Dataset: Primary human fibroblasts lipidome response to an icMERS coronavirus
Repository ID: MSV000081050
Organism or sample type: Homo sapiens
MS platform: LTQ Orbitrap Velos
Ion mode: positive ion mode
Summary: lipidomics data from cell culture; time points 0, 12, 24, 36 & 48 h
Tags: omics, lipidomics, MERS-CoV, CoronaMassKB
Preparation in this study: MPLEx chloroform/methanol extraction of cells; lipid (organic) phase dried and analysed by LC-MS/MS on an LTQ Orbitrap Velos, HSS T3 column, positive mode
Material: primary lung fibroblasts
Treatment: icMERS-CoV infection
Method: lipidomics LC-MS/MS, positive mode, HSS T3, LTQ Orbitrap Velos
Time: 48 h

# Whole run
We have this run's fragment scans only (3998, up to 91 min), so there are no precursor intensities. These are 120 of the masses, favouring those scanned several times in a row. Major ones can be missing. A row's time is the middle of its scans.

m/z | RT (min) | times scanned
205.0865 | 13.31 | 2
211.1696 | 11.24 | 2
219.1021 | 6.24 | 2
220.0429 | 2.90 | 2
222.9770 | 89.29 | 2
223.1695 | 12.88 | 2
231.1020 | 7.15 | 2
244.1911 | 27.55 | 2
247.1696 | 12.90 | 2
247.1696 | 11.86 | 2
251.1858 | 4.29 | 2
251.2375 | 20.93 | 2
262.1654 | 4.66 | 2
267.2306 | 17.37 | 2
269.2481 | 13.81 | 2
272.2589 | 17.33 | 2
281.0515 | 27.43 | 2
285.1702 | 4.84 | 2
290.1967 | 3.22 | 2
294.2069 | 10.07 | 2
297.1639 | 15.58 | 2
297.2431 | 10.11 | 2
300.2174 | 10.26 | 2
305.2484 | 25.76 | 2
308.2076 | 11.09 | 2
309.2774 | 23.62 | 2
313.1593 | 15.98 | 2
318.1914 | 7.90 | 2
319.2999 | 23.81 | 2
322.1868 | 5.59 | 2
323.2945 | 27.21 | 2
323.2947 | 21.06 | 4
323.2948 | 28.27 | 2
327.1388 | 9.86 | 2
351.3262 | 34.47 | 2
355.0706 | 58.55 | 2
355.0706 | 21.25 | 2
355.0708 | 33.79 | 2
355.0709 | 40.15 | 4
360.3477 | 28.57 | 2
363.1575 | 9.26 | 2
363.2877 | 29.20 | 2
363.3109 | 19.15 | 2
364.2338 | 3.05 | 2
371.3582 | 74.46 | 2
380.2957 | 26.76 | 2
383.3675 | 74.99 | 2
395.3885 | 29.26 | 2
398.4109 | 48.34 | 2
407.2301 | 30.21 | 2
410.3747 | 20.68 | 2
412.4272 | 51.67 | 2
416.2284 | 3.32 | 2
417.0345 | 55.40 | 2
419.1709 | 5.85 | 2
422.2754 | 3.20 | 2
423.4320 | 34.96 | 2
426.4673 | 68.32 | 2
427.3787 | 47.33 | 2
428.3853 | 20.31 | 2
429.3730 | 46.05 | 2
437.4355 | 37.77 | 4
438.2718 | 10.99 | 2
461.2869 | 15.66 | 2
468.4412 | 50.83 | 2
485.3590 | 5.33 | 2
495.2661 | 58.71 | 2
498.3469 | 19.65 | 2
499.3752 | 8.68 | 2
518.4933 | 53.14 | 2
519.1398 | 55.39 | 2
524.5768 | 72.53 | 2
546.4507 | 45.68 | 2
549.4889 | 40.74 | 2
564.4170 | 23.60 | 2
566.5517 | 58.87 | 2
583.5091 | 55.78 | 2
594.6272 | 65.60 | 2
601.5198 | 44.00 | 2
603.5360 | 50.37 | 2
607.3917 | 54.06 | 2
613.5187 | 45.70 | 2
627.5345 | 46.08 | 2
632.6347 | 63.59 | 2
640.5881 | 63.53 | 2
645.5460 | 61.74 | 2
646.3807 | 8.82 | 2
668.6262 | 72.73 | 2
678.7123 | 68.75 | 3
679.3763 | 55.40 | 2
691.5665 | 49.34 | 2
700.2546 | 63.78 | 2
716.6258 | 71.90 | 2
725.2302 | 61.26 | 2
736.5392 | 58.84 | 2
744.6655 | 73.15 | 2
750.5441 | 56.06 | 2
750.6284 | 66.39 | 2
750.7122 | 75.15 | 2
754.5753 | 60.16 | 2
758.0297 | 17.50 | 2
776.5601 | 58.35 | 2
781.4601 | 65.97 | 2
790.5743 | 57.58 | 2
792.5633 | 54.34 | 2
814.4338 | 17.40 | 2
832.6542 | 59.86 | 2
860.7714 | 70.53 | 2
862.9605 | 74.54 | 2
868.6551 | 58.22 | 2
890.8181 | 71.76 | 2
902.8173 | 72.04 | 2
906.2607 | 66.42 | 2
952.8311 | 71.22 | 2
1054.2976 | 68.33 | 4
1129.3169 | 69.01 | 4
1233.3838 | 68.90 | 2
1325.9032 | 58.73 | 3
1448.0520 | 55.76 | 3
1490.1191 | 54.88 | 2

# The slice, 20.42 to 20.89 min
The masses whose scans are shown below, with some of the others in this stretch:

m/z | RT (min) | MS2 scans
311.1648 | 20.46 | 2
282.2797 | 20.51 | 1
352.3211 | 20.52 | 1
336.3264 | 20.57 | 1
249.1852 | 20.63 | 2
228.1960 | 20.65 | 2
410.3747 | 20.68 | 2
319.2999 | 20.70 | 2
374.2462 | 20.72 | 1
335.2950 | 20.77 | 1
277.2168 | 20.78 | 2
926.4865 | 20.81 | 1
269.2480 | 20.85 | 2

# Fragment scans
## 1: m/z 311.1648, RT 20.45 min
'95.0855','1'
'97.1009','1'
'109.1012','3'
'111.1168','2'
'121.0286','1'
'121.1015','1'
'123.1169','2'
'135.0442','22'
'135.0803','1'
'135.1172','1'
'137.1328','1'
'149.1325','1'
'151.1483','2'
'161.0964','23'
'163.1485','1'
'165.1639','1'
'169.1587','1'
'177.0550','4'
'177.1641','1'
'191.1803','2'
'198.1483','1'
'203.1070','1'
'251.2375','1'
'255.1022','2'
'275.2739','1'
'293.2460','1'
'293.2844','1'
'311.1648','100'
C20H22O3, [M+H]+: Avobenzone or an isomer (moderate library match). C(=O)(CC(=O)c1ccc(C(C)(C)C)cc1)c1ccc(OC)cc1. Belongs to Linear 1,3-diarylpropanoids.
Fragment ions:
- 311.1648 = precursor
- 255.1022 = C16H15O3+ (C4H8 lost)
- 203.1070 = C13H15O2+
- 177.0550 = C10H9O3+
- 161.0964 = C11H13O+
- 149.1325 = C11H17+
- 137.1328 = C10H17+
- 135.1172 = C10H15+
- 135.0442 = C8H7O2+
- 123.1169 = C9H15+
- 121.1015 = C9H13+
- 111.1168 = C8H15+
- 109.1012 = C8H13+
- 97.1009 = C7H13+
- 95.0855 = C7H11+

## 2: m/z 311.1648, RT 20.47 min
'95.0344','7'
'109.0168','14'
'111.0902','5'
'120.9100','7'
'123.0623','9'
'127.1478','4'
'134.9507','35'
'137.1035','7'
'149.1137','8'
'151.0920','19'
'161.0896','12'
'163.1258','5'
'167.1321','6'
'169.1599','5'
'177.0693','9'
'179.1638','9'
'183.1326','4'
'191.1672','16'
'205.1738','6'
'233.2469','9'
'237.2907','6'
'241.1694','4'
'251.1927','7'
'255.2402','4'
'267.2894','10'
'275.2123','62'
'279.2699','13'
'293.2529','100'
Ion formula C20H23O3+; adduct and structure open. This scan alone may not settle the call. Much of the strong signal is not assigned to this ion.

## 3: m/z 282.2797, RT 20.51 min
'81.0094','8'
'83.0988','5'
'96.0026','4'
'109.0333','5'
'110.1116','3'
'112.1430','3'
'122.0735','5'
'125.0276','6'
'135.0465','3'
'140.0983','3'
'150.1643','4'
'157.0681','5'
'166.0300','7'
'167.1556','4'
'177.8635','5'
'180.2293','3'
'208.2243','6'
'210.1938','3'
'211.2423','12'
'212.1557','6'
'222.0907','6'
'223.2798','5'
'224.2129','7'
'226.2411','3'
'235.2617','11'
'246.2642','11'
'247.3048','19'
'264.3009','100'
Tentative composition C18H36NO+. Much of the strong signal is not assigned to this ion.

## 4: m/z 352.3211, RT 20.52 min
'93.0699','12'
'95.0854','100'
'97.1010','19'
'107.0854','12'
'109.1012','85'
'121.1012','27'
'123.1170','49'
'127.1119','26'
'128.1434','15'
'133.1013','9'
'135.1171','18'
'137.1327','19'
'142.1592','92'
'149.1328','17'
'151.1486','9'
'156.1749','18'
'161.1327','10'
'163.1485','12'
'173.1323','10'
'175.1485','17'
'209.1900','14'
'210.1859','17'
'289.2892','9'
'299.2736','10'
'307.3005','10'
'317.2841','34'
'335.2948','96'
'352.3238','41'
Ion formula C22H42NO2+; adduct and structure open. Confidence 0.95.
Fragment ions:
- 352.3238 = precursor
- 335.2948 = C22H39O2+ (NH3 lost)
- 317.2841 = C22H37O+ (H2O + NH3 lost)
- 307.3005 = C21H39O+ (CH3NO lost)
- 299.2736 = C22H35+ (2 H2O + NH3 lost)
- 289.2892 = C21H37+ (CH5NO2 lost)
- 210.1859 = C13H24NO+
- 209.1900 = C14H25O+
- 175.1485 = C13H19+
- 173.1323 = C13H17+
- 163.1485 = C12H19+
- 161.1327 = C12H17+
- 156.1749 = C10H22N+
- 151.1486 = C11H19+
- 149.1328 = C11H17+
- 142.1592 = C9H20N+
- 137.1327 = C10H17+
- 135.1171 = C10H15+
- 133.1013 = C10H13+
- 128.1434 = C8H18N+
- 127.1119 = C8H15O+
- 123.1170 = C9H15+
- 121.1012 = C9H13+
- 109.1012 = C8H13+
- 107.0854 = C8H11+
- 97.1010 = C7H13+
- 95.0854 = C7H11+
- 93.0699 = C7H9+

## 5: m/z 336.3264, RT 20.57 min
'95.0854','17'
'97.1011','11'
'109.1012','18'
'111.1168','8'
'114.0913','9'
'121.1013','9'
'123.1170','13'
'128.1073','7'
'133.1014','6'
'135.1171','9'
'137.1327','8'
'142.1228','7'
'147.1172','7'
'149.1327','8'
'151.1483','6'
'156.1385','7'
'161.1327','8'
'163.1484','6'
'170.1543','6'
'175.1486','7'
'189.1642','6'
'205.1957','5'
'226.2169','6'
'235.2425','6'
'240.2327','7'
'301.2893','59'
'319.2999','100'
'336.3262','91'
Ion formula C22H42NO+; adduct and structure open. Confidence 0.99.
Fragment ions:
- 336.3262 = precursor
- 319.2999 = C22H39O+ (NH3 lost)
- 301.2893 = C22H37+ (H2O + NH3 lost)
- 240.2327 = C15H30NO+ (C7H12 lost)
- 235.2425 = C17H31+
- 226.2169 = C14H28NO+
- 205.1957 = C15H25+
- 175.1486 = C13H19+
- 170.1543 = C10H20NO+
- 163.1484 = C12H19+
- 161.1327 = C12H17+
- 156.1385 = C9H18NO+
- 151.1483 = C11H19+
- 149.1327 = C11H17+
- 147.1172 = C11H15+
- 142.1228 = C8H16NO+
- 137.1327 = C10H17+
- 135.1171 = C10H15+
- 133.1014 = C10H13+
- 128.1073 = C7H14NO+
- 123.1170 = C9H15+
- 121.1013 = C9H13+
- 114.0913 = C6H12NO+
- 111.1168 = C8H15+
- 109.1012 = C8H13+
- 97.1011 = C7H13+
- 95.0854 = C7H11+

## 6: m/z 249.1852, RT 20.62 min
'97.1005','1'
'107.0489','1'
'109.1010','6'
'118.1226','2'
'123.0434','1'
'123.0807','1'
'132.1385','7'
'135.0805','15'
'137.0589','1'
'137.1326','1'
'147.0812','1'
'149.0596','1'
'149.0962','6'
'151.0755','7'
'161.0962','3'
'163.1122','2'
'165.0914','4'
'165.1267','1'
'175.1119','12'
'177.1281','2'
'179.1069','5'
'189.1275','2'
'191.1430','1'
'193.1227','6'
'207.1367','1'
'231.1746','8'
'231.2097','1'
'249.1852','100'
Likely formula C16H24O2 ([M+H]+, ion C16H25O2+). Confidence 0.96.
Fragment ions:
- 249.1852 = precursor
- 231.1746 = C16H23O+ (H2O lost)
- 193.1227 = C12H17O2+ (C4H8 lost)
- 189.1275 = C13H17O+ (C3H8O lost)
- 179.1069 = C11H15O2+ (C5H10 lost)
- 177.1281 = C12H17O+ (C4H8O lost)
- 175.1119 = C12H15O+ (C4H10O lost)
- 165.1267 = C11H17O+ (C5H8O lost)
- 165.0914 = C10H13O2+ (C6H12 lost)
- 163.1122 = C11H15O+ (C5H10O lost)
- 161.0962 = C11H13O+ (C5H12O lost)
- 151.0755 = C9H11O2+ (C7H14 lost)
- 149.0962 = C10H13O+
- 149.0596 = C9H9O2+
- 147.0812 = C10H11O+
- 137.1326 = C10H17+
- 137.0589 = C8H9O2+
- 135.0805 = C9H11O+
- 123.0807 = C8H11O+
- 123.0434 = C7H7O2+
- 109.1010 = C8H13+
- 107.0489 = C7H7O+
- 97.1005 = C7H13+

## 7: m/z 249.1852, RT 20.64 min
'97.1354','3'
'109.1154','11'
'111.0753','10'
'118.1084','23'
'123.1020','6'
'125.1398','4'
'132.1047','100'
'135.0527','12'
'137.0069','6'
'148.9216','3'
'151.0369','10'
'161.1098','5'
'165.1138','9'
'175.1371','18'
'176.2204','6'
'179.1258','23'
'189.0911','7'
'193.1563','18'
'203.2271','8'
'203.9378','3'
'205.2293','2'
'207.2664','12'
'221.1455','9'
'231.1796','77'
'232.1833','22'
Ion formula C16H25O2+; adduct and structure open. This scan alone may not settle the call. Much of the strong signal is not assigned to this ion.

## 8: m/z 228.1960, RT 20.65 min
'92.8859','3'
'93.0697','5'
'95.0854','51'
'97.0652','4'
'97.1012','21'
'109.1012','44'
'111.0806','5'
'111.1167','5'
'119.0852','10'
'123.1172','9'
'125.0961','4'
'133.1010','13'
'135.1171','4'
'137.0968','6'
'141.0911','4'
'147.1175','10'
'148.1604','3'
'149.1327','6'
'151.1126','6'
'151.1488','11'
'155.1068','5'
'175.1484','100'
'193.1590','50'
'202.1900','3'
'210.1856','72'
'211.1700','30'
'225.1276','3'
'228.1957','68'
Ion formula C13H26NO2+; adduct and structure open. Confidence 1.00. Class: Fatty Acyls.
Fragment ions:
- 228.1957 = precursor
- 211.1700 = C13H23O2+ (NH3 lost)
- 210.1856 = C13H24NO+ (H2O lost)
- 193.1590 = C13H21O+ (H2O + NH3 lost)
- 175.1484 = C13H19+ (2 H2O + NH3 lost)
- 155.1068 = C9H15O2+ (C4H11N lost)
- 151.1488 = C11H19+ (C2H7NO2 lost)
- 151.1126 = C10H15O+
- 149.1327 = C11H17+
- 147.1175 = C11H15+
- 141.0911 = C8H13O2+ (C5H13N lost)
- 135.1171 = C10H15+
- 133.1010 = C10H13+
- 123.1172 = C9H15+
- 119.0852 = C9H11+
- 111.1167 = C8H15+
- 111.0806 = C7H11O+
- 109.1012 = C8H13+
- 97.1012 = C7H13+
- 97.0652 = C6H9O+
- 95.0854 = C7H11+
- 93.0697 = C7H9+

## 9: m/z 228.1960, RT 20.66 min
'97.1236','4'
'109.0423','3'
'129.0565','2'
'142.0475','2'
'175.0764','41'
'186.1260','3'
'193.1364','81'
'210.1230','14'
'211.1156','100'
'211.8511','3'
Tentative composition C13H26NO2+. Much of the strong signal is not assigned to this ion.

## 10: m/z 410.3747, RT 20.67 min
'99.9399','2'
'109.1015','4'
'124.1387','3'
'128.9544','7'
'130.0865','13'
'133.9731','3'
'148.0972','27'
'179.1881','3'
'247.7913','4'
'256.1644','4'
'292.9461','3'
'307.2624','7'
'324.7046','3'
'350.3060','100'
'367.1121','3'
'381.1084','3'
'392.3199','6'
Small ions: 148.0972 C6H14NO3+, 130.0865 C6H12NO2+.

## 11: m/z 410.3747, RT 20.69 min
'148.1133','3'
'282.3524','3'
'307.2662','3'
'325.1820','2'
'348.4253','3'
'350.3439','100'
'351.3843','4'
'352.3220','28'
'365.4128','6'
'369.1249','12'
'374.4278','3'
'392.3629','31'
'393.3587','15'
Tentative composition C24H48N3O2+.

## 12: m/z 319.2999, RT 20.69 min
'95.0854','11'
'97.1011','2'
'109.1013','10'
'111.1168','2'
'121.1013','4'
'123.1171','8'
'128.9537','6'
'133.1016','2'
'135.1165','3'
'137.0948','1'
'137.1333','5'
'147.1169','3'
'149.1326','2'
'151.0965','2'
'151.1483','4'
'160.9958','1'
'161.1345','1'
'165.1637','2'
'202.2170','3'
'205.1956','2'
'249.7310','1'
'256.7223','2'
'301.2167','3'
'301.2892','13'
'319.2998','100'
Ion formula C22H39O+; adduct and structure open. Confidence 1.00. Class: Fatty Acyls.
Fragment ions:
- 319.2998 = precursor
- 301.2892 = C22H37+ (H2O lost)
- 205.1956 = C15H25+
- 165.1637 = C12H21+
- 151.1483 = C11H19+
- 149.1326 = C11H17+
- 147.1169 = C11H15+
- 137.1333 = C10H17+
- 135.1165 = C10H15+
- 133.1016 = C10H13+
- 123.1171 = C9H15+
- 121.1013 = C9H13+
- 111.1168 = C8H15+
- 109.1013 = C8H13+
- 97.1011 = C7H13+
- 95.0854 = C7H11+

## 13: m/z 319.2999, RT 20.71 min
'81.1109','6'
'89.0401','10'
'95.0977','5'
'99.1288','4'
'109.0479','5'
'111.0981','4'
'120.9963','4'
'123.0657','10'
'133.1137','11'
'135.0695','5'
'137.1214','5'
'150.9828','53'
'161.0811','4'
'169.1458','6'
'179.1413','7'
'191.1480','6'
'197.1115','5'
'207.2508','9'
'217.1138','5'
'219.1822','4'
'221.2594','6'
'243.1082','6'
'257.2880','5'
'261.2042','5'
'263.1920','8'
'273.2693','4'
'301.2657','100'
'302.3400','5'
Ion formula C22H39O+; adduct and structure open. This scan alone may not settle the call. Much of the strong signal is not assigned to this ion.

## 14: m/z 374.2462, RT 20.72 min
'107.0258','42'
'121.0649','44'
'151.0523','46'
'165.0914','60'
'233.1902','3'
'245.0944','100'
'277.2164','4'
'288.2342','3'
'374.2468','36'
Likely formula C20H33ClO3 ([M+NH4]+, ion C20H37ClNO3+). Confidence 0.75.
Candidates for C20H33ClO3 [M+NH4]+, with the chance of each:
- CC(C)(C)CC(C)(C)c1ccc(OCCOCCOCCCl)cc1: 0.13
- other: 0.87
Fragment ions:
- 374.2468 = precursor
- 245.0944 = C12H18ClO3+
- 165.0914 = C10H13O2+
- 151.0523 = C6H12ClO2+
- 121.0649 = C8H9O+
- 107.0258 = C4H8ClO+

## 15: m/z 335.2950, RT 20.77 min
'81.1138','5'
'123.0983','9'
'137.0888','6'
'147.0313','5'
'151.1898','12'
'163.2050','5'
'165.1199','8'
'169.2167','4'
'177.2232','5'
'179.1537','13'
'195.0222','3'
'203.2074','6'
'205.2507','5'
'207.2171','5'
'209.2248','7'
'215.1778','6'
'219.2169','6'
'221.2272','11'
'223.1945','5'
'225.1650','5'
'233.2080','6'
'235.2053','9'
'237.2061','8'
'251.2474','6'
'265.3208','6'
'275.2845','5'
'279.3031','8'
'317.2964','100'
Tentative composition C22H39O2+. Much of the strong signal is not assigned to this ion.

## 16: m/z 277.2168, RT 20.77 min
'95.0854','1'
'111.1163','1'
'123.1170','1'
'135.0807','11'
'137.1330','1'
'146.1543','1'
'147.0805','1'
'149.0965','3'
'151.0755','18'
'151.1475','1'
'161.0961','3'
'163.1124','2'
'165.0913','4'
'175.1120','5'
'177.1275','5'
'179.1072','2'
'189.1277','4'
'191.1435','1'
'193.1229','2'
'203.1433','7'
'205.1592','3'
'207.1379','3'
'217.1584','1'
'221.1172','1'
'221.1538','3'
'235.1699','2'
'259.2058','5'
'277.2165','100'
Ion formula C18H29O2+; adduct and structure open. Confidence 1.00.
Fragment ions:
- 277.2165 = precursor
- 259.2058 = C18H27O+ (H2O lost)
- 235.1699 = C15H23O2+ (C3H6 lost)
- 221.1538 = C14H21O2+ (C4H8 lost)
- 217.1584 = C15H21O+ (C3H8O lost)
- 207.1379 = C13H19O2+ (C5H10 lost)
- 205.1592 = C14H21O+ (C4H8O lost)
- 203.1433 = C14H19O+ (C4H10O lost)
- 193.1229 = C12H17O2+ (C6H12 lost)
- 191.1435 = C13H19O+ (C5H10O lost)
- 189.1277 = C13H17O+ (C5H12O lost)
- 179.1072 = C11H15O2+ (C7H14 lost)
- 177.1275 = C12H17O+
- 175.1120 = C12H15O+
- 165.0913 = C10H13O2+
- 163.1124 = C11H15O+
- 161.0961 = C11H13O+
- 151.0755 = C9H11O2+
- 149.0965 = C10H13O+
- 147.0805 = C10H11O+
- 137.1330 = C10H17+
- 135.0807 = C9H11O+
- 123.1170 = C9H15+
- 95.0854 = C7H11+

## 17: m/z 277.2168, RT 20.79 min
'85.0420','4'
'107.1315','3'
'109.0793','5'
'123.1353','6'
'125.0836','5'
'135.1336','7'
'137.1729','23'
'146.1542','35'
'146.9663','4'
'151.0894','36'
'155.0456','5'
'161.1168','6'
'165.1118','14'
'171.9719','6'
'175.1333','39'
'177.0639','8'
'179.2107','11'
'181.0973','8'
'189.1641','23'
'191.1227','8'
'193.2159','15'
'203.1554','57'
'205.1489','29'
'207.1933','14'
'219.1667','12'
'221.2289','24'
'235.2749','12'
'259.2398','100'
Ion formula C18H29O2+; adduct and structure open. This scan alone may not settle the call. Much of the strong signal is not assigned to this ion.

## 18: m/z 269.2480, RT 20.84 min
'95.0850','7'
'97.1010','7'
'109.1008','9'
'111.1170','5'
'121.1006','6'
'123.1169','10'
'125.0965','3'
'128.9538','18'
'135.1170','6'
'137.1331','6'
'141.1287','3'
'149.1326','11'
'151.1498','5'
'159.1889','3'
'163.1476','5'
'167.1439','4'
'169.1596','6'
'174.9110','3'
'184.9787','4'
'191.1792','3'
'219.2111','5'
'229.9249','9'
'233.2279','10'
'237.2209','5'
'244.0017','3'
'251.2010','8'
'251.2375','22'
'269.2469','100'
Likely formula C17H32O2 ([M+H]+, ion C17H33O2+). Confidence 0.72.
Fragment ions:
- 269.2469 = precursor
- 251.2375 = C17H31O+ (H2O lost)
- 237.2209 = C16H29O+ (CH4O lost)
- 219.2111 = C16H27+
- 191.1792 = C14H23+
- 169.1596 = C11H21O+
- 167.1439 = C11H19O+
- 137.1331 = C10H17+
- 135.1170 = C10H15+
- 125.0965 = C8H13O+
- 123.1169 = C9H15+
- 121.1006 = C9H13+
- 111.1170 = C8H15+
- 109.1008 = C8H13+
- 97.1010 = C7H13+
- 95.0850 = C7H11+

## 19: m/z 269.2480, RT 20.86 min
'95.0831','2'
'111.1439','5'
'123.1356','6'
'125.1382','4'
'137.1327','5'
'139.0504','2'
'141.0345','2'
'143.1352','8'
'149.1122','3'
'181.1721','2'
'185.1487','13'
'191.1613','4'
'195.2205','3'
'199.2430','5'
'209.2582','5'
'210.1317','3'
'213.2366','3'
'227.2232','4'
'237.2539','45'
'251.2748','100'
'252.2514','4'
Ion formula C17H33O2+; adduct and structure open. This scan alone may not settle the call. Much of the strong signal is not assigned to this ion.

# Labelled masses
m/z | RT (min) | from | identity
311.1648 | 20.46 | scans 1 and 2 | tentatively Avobenzone or an isomer, C20H22O3 [M+H]+
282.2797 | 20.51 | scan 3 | tentatively C18H36NO+ (the spectrum may be mixed)
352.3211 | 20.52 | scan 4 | C22H42NO2+
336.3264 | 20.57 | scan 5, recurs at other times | C22H42NO+ (perhaps background, or a peak's tail)
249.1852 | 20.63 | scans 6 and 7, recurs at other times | probably C16H24O2 [M+H]+ (perhaps background, or a peak's tail)
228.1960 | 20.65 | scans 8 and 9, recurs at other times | C13H26NO2+ (perhaps background, or a peak's tail)
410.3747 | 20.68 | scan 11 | tentatively C24H48N3O2+
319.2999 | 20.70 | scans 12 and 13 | C22H39O+
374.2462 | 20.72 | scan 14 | probably C20H33ClO3 [M+NH4]+
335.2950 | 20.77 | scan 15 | tentatively C22H39O2+ (the spectrum may be mixed)
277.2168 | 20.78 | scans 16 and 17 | C18H29O2+
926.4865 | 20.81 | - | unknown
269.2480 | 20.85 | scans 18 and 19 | probably C17H32O2 [M+H]+